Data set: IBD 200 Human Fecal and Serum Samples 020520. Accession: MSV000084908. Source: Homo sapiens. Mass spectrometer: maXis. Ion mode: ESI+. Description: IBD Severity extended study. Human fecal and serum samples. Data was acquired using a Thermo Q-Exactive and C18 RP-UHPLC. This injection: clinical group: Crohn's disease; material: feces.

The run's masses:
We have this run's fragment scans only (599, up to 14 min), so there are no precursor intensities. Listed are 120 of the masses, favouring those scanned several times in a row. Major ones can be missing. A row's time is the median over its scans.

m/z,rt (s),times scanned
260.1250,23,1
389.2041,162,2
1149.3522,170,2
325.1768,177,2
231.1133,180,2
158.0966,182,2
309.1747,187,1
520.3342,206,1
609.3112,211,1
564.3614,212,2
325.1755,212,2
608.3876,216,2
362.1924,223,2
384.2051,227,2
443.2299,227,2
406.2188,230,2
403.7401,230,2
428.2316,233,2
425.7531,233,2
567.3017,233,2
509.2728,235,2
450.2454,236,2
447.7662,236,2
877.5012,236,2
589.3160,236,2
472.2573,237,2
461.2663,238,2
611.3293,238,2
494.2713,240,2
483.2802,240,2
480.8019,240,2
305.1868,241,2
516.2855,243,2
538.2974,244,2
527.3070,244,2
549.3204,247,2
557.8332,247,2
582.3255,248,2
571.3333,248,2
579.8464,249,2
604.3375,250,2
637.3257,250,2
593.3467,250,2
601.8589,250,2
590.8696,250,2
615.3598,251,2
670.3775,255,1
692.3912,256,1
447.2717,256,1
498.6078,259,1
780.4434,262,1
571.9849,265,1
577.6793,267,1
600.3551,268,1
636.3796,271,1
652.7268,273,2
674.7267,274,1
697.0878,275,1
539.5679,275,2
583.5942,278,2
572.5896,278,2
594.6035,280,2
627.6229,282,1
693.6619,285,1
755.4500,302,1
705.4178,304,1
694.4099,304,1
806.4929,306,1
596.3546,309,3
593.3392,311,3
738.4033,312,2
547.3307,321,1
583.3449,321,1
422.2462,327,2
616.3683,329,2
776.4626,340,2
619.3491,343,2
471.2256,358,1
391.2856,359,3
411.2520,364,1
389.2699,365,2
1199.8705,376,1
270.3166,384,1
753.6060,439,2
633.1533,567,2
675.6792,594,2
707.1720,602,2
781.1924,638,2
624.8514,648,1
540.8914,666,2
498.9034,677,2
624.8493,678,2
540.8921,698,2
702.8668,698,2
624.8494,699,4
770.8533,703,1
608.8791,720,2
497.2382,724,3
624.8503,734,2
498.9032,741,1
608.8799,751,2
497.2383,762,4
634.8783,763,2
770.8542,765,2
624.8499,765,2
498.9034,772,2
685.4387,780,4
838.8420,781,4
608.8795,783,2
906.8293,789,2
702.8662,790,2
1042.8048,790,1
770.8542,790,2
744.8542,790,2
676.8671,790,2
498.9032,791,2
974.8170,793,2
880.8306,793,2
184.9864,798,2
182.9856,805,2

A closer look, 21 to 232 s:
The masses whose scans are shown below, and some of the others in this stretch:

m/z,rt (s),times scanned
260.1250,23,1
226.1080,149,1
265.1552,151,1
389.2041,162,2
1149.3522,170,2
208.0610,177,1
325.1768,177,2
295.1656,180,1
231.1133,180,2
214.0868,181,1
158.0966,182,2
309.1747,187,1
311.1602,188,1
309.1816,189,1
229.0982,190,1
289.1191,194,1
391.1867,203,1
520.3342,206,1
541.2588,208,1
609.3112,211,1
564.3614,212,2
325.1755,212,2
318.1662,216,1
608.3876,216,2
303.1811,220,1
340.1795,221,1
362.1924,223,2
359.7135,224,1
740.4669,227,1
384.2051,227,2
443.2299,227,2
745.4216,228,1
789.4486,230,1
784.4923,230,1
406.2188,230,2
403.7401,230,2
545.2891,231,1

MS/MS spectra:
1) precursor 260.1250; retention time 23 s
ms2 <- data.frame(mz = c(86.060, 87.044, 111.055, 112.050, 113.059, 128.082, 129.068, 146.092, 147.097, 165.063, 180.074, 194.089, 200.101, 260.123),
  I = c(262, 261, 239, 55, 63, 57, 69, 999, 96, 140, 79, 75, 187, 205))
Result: The ion is C10H18N3O5+.
Annotated peaks:
  86.060 = C4H8NO+
  87.044 = C4H7O2+
  111.055 = C5H7N2O+
  112.050 = C4H6N3O+
  128.082 = C5H10N3O+
  146.092 = C5H12N3O2+
  200.101 = C8H14N3O3+
  260.123 = precursor

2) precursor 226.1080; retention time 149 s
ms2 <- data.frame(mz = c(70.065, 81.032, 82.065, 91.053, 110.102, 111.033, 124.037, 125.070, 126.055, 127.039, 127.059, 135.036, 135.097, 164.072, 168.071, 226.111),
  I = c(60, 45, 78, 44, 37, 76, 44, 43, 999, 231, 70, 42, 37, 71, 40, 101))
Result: Ion C11H16NO4+, likely [M+H]+ of C11H15NO4; structure open.
Possible structures for C11H15NO4 [M+H]+ (probability):
  22% 5-(3-hydroxy-2-methyl-4-oxo-1-pyridinyl)pentanoic acid, Cc1c(O)c(=O)ccn1CCCCC(=O)O
  78% none of these
Annotated peaks:
  70.065 = C4H8N+
  81.032 = C5H5O+
  82.065 = C5H8N+
  91.053 = C7H7+
  126.055 = C6H8NO2+
  127.039 = C6H7O3+
  164.072 = C9H10NO2+

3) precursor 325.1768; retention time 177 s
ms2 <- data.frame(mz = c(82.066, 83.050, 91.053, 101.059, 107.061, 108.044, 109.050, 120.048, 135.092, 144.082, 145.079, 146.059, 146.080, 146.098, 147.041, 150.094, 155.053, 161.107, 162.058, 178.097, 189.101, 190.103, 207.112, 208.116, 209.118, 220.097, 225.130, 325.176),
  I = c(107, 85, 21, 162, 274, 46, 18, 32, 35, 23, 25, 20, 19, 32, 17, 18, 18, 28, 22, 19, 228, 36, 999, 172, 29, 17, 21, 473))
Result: Best ion formula, uncertain: C16H25N2O5+.
Annotated peaks:
  82.066 = C5H8N+
  83.050 = C5H7O+
  101.059 = C5H9O2+
  107.061 = C6H7N2+
  108.044 = C6H6NO+
  189.101 = C11H13N2O+
  207.112 = C11H15N2O2+
  325.176 = precursor

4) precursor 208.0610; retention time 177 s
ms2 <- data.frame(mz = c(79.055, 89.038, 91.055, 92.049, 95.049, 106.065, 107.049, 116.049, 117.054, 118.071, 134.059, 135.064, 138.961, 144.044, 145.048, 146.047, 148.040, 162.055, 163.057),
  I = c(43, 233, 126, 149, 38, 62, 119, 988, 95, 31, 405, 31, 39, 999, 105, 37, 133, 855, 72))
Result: Ion C10H10NO4+, likely [M+H]+ of C10H9NO4; structure open. This scan alone may not settle the call.
Possible structures for C10H9NO4 [M+H]+ (probability):
  11% 2-(7-hydroxy-2-oxo-1,3-dihydroindol-3-yl)acetic acid, O=C(O)CC1C(=O)Nc2c(O)cccc21
  4% 2-(6-hydroxy-2-oxo-1,3-dihydroindol-3-yl)acetic acid, O=C(O)CC1C(=O)Nc2cc(O)ccc21
  85% none of these
Annotated peaks:
  79.055 = C6H7+
  89.038 = C7H5+
  91.055 = C7H7+
  92.049 = C6H6N+
  106.065 = C7H8N+
  107.049 = C7H7O+
  116.049 = C8H6N+
  134.059 = C8H8NO+
  144.044 = C9H6NO+
  148.040 = C8H6NO2+
  162.055 = C9H8NO2+

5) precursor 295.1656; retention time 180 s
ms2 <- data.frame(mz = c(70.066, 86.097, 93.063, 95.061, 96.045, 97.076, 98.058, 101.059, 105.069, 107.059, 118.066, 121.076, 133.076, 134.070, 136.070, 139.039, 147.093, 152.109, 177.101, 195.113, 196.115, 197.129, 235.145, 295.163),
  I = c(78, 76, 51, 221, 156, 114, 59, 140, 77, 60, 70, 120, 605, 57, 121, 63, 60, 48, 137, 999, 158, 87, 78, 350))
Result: Best ion formula, uncertain: C15H23N2O4+.
Annotated peaks:
  70.066 = C4H8N+
  86.097 = C5H12N+
  95.061 = C5H7N2+
  96.045 = C5H6NO+
  97.076 = C5H9N2+
  98.058 = C5H8NO+
  101.059 = C5H9O2+
  105.069 = C8H9+
  107.059 = C6H7N2+
  118.066 = C8H8N+
  121.076 = C7H9N2+
  133.076 = C8H9N2+
  139.039 = C7H7O3+
  147.093 = C9H11N2+
  195.113 = C10H15N2O2+
  197.129 = C10H17N2O2+
  235.145 = C13H19N2O2+
  295.163 = precursor

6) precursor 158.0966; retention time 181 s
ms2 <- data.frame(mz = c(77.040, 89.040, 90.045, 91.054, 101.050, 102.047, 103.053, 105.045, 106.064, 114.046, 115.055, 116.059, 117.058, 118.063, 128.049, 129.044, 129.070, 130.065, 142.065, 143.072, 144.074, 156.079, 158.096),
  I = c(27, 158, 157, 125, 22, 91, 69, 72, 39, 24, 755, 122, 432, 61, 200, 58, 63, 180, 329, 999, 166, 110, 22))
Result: Ion C11H12N+, likely [M+H]+ of C11H11N; structure open.
Annotated peaks:
  89.040 = C7H5+
  91.054 = C7H7+
  103.053 = C8H7+
  115.055 = C9H7+
  128.049 = C9H6N+
  129.070 = C10H9+
  130.065 = C9H8N+
  142.065 = C10H8N+
  158.096 = precursor

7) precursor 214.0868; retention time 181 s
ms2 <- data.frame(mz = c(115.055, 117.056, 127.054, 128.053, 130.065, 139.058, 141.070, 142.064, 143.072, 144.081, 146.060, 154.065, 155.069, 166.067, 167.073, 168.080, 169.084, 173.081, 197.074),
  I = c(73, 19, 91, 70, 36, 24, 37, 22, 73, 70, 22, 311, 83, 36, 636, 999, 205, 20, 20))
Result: Ion C13H12NO2+, likely [M+H]+ of C13H11NO2; structure open.
Possible structures for C13H11NO2 [M+H]+ (probability):
  7% 5-(1H-indol-3-yl)penta-2,4-dienoic acid, O=C(O)C=CC=Cc1c[nH]c2ccccc12
  5% 2-(3H-pyrrolo[1,2-a]indol-3-yl)acetic acid, O=C(O)CC1C=Cn2c1cc1ccccc12
  88% none of these
Annotated peaks:
  115.055 = C9H7+
  127.054 = C10H7+
  154.065 = C11H8N+
  168.080 = C12H10N+

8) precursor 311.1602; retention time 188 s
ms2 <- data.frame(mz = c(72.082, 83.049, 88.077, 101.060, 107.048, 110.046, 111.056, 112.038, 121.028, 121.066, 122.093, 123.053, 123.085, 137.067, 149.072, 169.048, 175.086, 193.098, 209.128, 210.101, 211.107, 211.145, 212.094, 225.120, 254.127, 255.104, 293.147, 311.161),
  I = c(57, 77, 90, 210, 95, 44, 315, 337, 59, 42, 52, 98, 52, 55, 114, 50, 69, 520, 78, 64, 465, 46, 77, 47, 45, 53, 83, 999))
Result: Best ion formula, uncertain: C15H23N2O5+.
Annotated peaks:
  72.082 = C4H10N+
  83.049 = C5H7O+
  88.077 = C4H10NO+
  101.060 = C5H9O2+
  107.048 = C7H7O+
  110.046 = C2H8NO4+
  111.056 = C5H7N2O+
  112.038 = C5H6NO2+
  121.028 = C7H5O2+
  121.066 = C8H9O+
  123.053 = C6H7N2O+
  149.072 = C8H9N2O+
  169.048 = C8H9O4+
  175.086 = C10H11N2O+
  193.098 = C10H13N2O2+
  209.128 = C11H17N2O2+
  211.107 = C10H15N2O3+
  211.145 = C11H19N2O2+
  293.147 = C15H21N2O4+
  311.161 = precursor

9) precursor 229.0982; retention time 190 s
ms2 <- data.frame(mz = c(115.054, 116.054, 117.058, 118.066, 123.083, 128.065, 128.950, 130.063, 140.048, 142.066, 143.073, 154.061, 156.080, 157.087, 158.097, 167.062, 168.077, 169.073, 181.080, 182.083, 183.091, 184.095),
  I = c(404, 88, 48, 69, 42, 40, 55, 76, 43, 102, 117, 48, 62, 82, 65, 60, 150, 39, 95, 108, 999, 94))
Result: Tentatively CC1=NC(C(=O)O)Cc2c1[nH]c1ccccc21 (C13H12N2O2, [M+H]+).
Possible structures for C13H12N2O2 [M+H]+ (probability):
  66% CC1=NC(C(=O)O)Cc2c1[nH]c1ccccc21
  34% none of these
Annotated peaks:
  115.054 = C9H7+
  118.066 = C8H8N+
  130.063 = C9H8N+
  140.048 = C10H6N+
  142.066 = C10H8N+
  156.080 = C11H10N+
  158.097 = C11H12N+
  167.062 = C11H7N2+
  183.091 = C12H11N2+

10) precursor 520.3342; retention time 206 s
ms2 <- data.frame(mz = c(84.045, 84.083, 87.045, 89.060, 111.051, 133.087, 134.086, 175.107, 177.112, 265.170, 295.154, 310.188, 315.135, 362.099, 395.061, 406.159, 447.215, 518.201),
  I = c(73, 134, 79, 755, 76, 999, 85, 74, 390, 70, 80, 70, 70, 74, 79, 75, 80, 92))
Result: undecaethylene glycol, OCCOCCOCCOCCOCCOCCOCCOCCOCCOCCOCCO; C22H46O12, [M+NH4]+. No standard was run. Likely class: Organooxygen compounds.
Possible structures for C22H46O12 [M+NH4]+ (probability):
  91% undecaethylene glycol, OCCOCCOCCOCCOCCOCCOCCOCCOCCOCCOCCO
  9% none of these
Annotated peaks:
  87.045 = C4H7O2+
  89.060 = C4H9O2+
  133.087 = C6H13O3+

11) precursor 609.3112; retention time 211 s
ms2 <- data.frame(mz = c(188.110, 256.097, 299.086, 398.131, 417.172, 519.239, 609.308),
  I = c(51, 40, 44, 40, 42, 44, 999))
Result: The ion is C26H50NaO14+. Another ion of the same compound would help confirm this.

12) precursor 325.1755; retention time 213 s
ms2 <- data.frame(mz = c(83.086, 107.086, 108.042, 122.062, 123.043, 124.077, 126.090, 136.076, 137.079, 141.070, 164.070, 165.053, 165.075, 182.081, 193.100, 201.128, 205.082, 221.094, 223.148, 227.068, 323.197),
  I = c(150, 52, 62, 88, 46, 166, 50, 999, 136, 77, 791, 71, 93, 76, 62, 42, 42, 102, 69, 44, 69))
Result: Best ion formula, uncertain: C16H25N2O5+. The call may need more than this one scan.
Annotated peaks:
  83.086 = C6H11+
  107.086 = C8H11+
  108.042 = C6H6NO+
  123.043 = C7H7O2+
  126.090 = C7H12NO+
  136.076 = C8H10NO+
  141.070 = C11H9+
  164.070 = C9H10NO2+
  165.053 = C9H9O3+
  182.081 = C9H12NO3+
  193.100 = C15H13+
  201.128 = C14H17O+
  205.082 = C7H13N2O5+
  221.094 = C11H13N2O3+
  227.068 = C9H11N2O5+

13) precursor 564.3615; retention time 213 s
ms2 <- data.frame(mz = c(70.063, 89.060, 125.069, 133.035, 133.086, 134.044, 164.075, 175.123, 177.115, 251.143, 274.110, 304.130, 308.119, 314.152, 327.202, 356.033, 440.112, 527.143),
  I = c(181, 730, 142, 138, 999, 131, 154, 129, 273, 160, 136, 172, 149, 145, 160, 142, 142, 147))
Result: Best ion formula, uncertain: C24H54NO13+. Likely class: Organooxygen compounds.
Annotated peaks:
  89.060 = C4H9O2+
  133.086 = C6H13O3+
  251.143 = C18H19O+
  327.202 = C14H31O8+

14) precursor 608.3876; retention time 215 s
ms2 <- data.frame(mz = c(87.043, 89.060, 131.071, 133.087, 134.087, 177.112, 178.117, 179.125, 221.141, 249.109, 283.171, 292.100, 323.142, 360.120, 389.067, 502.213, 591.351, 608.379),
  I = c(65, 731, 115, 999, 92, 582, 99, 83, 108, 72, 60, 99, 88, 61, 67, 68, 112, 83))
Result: HO-PEG13-OH, OCCOCCOCCOCCOCCOCCOCCOCCOCCOCCOCCOCCOCCO; C26H54O14, [M+NH4]+. No standard was run.
Possible structures for C26H54O14 [M+NH4]+ (probability):
  93% HO-PEG13-OH, OCCOCCOCCOCCOCCOCCOCCOCCOCCOCCOCCOCCOCCO
  7% none of these
Annotated peaks:
  87.043 = C4H7O2+
  89.060 = C4H9O2+
  131.071 = C6H11O3+
  133.087 = C6H13O3+
  249.109 = C14H17O4+
  283.171 = C19H23O2+
  591.351 = C26H55O14+
  608.379 = precursor

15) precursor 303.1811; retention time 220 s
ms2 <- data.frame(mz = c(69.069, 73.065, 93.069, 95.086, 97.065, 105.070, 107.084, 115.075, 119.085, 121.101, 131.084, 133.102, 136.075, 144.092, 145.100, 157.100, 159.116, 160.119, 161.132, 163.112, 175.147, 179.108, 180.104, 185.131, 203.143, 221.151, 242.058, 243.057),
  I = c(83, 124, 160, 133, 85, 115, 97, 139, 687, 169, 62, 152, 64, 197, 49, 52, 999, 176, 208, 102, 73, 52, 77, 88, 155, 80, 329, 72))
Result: Best ion formula, uncertain: C15H27O6+.
Annotated peaks:
  69.069 = C5H9+
  73.065 = C4H9O+
  93.069 = C7H9+
  95.086 = C7H11+
  97.065 = C6H9O+
  105.070 = C8H9+
  107.084 = C8H11+
  115.075 = C6H11O2+
  119.085 = C9H11+
  121.101 = C9H13+
  131.084 = C10H11+
  133.102 = C10H13+
  145.100 = C11H13+
  157.100 = C12H13+
  159.116 = C12H15+
  161.132 = C12H17+
  163.112 = C11H15O+
  175.147 = C13H19+
  185.131 = C14H17+
  203.143 = C14H19O+

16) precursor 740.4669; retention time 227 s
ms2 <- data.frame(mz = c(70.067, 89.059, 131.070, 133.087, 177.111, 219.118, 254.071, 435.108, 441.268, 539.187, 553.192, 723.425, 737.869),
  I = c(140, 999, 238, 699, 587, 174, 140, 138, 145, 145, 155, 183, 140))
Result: Tentatively HO-PEG16-OH, OCCOCCOCCOCCOCCOCCOCCOCCOCCOCCOCCOCCOCCOCCOCCOCCO (C32H66O17, [M+NH4]+).
Possible structures for C32H66O17 [M+NH4]+ (probability):
  70% HO-PEG16-OH, OCCOCCOCCOCCOCCOCCOCCOCCOCCOCCOCCOCCOCCOCCOCCOCCO
  30% none of these
Annotated peaks:
  89.059 = C4H9O2+
  131.070 = C6H11O3+
  133.087 = C6H13O3+
  219.118 = C17H15+

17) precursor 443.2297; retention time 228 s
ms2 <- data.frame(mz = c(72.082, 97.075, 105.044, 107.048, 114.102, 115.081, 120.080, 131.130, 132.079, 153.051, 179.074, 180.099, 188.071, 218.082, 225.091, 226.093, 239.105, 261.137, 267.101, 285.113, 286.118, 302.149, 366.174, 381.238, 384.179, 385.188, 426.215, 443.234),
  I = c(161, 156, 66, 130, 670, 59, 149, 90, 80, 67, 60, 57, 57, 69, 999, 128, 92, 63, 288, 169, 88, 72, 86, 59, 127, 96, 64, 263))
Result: Ion C23H31N4O5+, likely [M+H]+ of C23H30N4O5; structure open. This scan alone may not settle the call.
Annotated peaks:
  72.082 = C4H10N+
  97.075 = C5H9N2+
  105.044 = C6H5N2+
  107.048 = C7H7O+
  114.102 = C5H12N3+
  120.080 = C8H10N+
  132.079 = C9H10N+
  153.051 = C3H9N2O5+
  188.071 = C11H10NO2+
  218.082 = C12H12NO3+
  225.091 = C15H13O2+
  239.105 = C16H15O2+
  267.101 = C17H15O3+
  285.113 = C17H17O4+
  286.118 = C15H16N3O3+
  302.149 = C16H20N3O3+
  366.174 = C22H24NO4+
  384.179 = C22H26NO5+
  385.188 = C20H25N4O4+

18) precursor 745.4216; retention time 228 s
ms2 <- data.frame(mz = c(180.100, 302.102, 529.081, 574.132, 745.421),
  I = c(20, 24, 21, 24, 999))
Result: Comes out with scan 16, and the two masses fit one molecule, C32H66O17, as [M+NH4]+ there and [M+Na]+ here. That would make the ion C32H66NaO17+.

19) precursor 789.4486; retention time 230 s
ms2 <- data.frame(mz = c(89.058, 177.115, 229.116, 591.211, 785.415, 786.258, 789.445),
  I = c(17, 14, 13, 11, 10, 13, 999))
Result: Best ion formula, uncertain: C34H70NaO18+. This scan alone may not settle the call.

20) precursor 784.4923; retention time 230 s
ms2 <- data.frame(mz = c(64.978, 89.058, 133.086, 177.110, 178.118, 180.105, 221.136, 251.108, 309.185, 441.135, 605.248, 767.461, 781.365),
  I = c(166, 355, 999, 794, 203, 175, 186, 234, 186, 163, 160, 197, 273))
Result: [M+NH4]+ of C34H70O18; a weak lead is HO-PEG17-OH, OCCOCCOCCOCCOCCOCCOCCOCCOCCOCCOCCOCCOCCOCCOCCOCCOCCO or something close to it.
Possible structures for C34H70O18 [M+NH4]+ (probability):
  32% HO-PEG17-OH, OCCOCCOCCOCCOCCOCCOCCOCCOCCOCCOCCOCCOCCOCCOCCOCCOCCO
  68% none of these
Annotated peaks:
  133.086 = C6H13O3+
  221.136 = C10H21O5+
  251.108 = C17H15O2+
  309.185 = C21H25O2+
  767.461 = C34H71O18+

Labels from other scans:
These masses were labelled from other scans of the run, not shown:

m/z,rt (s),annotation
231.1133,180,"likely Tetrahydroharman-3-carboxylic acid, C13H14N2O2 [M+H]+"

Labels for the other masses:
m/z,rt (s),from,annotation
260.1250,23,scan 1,C10H18N3O5+
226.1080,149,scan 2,probably C11H15NO4 [M+H]+
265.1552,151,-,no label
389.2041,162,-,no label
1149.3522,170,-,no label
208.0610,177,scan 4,probably C10H9NO4 [M+H]+
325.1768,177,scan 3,tentatively C16H25N2O5+
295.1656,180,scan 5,tentatively C15H23N2O4+
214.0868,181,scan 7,probably C13H11NO2 [M+H]+
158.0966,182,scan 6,probably C11H11N [M+H]+
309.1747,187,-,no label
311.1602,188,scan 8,tentatively C15H23N2O5+
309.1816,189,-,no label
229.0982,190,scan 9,"tentatively CC1=NC(C(=O)O)Cc2c1[nH]c1ccccc21, C13H12N2O2 [M+H]+"
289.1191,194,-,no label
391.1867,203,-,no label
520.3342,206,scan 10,"undecaethylene glycol, C22H46O12 [M+NH4]+, usually a lab contaminant"
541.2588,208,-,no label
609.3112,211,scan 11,probably C26H50NaO14+
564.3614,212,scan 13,tentatively C24H54NO13+
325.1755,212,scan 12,tentatively C16H25N2O5+
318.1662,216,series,"likely an ethoxylated polymer, in a series with steps of C2H4O"
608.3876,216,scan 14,"HO-PEG13-OH, C26H54O14 [M+NH4]+, usually a lab contaminant"
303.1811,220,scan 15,tentatively C15H27O6+
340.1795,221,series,"likely an ethoxylated polymer, in a series with steps of C2H4O"
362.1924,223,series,"likely an ethoxylated polymer, in a series with steps of C2H4O"
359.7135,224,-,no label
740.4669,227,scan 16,"tentatively HO-PEG16-OH, C32H66O17 [M+NH4]+, usually a lab contaminant"
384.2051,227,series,"likely an ethoxylated polymer, in a series with steps of C2H4O"
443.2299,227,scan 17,probably C23H30N4O5 [M+H]+
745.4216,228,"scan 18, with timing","probably [M+Na]+ of the molecule that gives 740.4669 (tentatively HO-PEG16-OH), usually a lab contaminant"
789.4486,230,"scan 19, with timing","probably [M+Na]+ of the molecule that gives 784.4923 (tentatively HO-PEG17-OH or an isomer), usually a lab contaminant"
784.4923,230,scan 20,"tentatively HO-PEG17-OH or an isomer, C34H70O18 [M+NH4]+, usually a lab contaminant"
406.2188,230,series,"likely an ethoxylated polymer, in a series with steps of C2H4O"
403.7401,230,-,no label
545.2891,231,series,"likely an ethoxylated polymer, in a series with steps of C2H4O"

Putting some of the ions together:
- At 227 s, 2 masses probably come from one molecule, tentatively HO-PEG16-OH (C32H66O17), usually a lab contaminant: 740.4669 [M+NH4]+ and 745.4216 [M+Na]+.
- At 230 s, 2 masses probably come from one molecule, tentatively HO-PEG17-OH or an isomer (C34H70O18), usually a lab contaminant: 784.4923 [M+NH4]+ and 789.4486 [M+Na]+.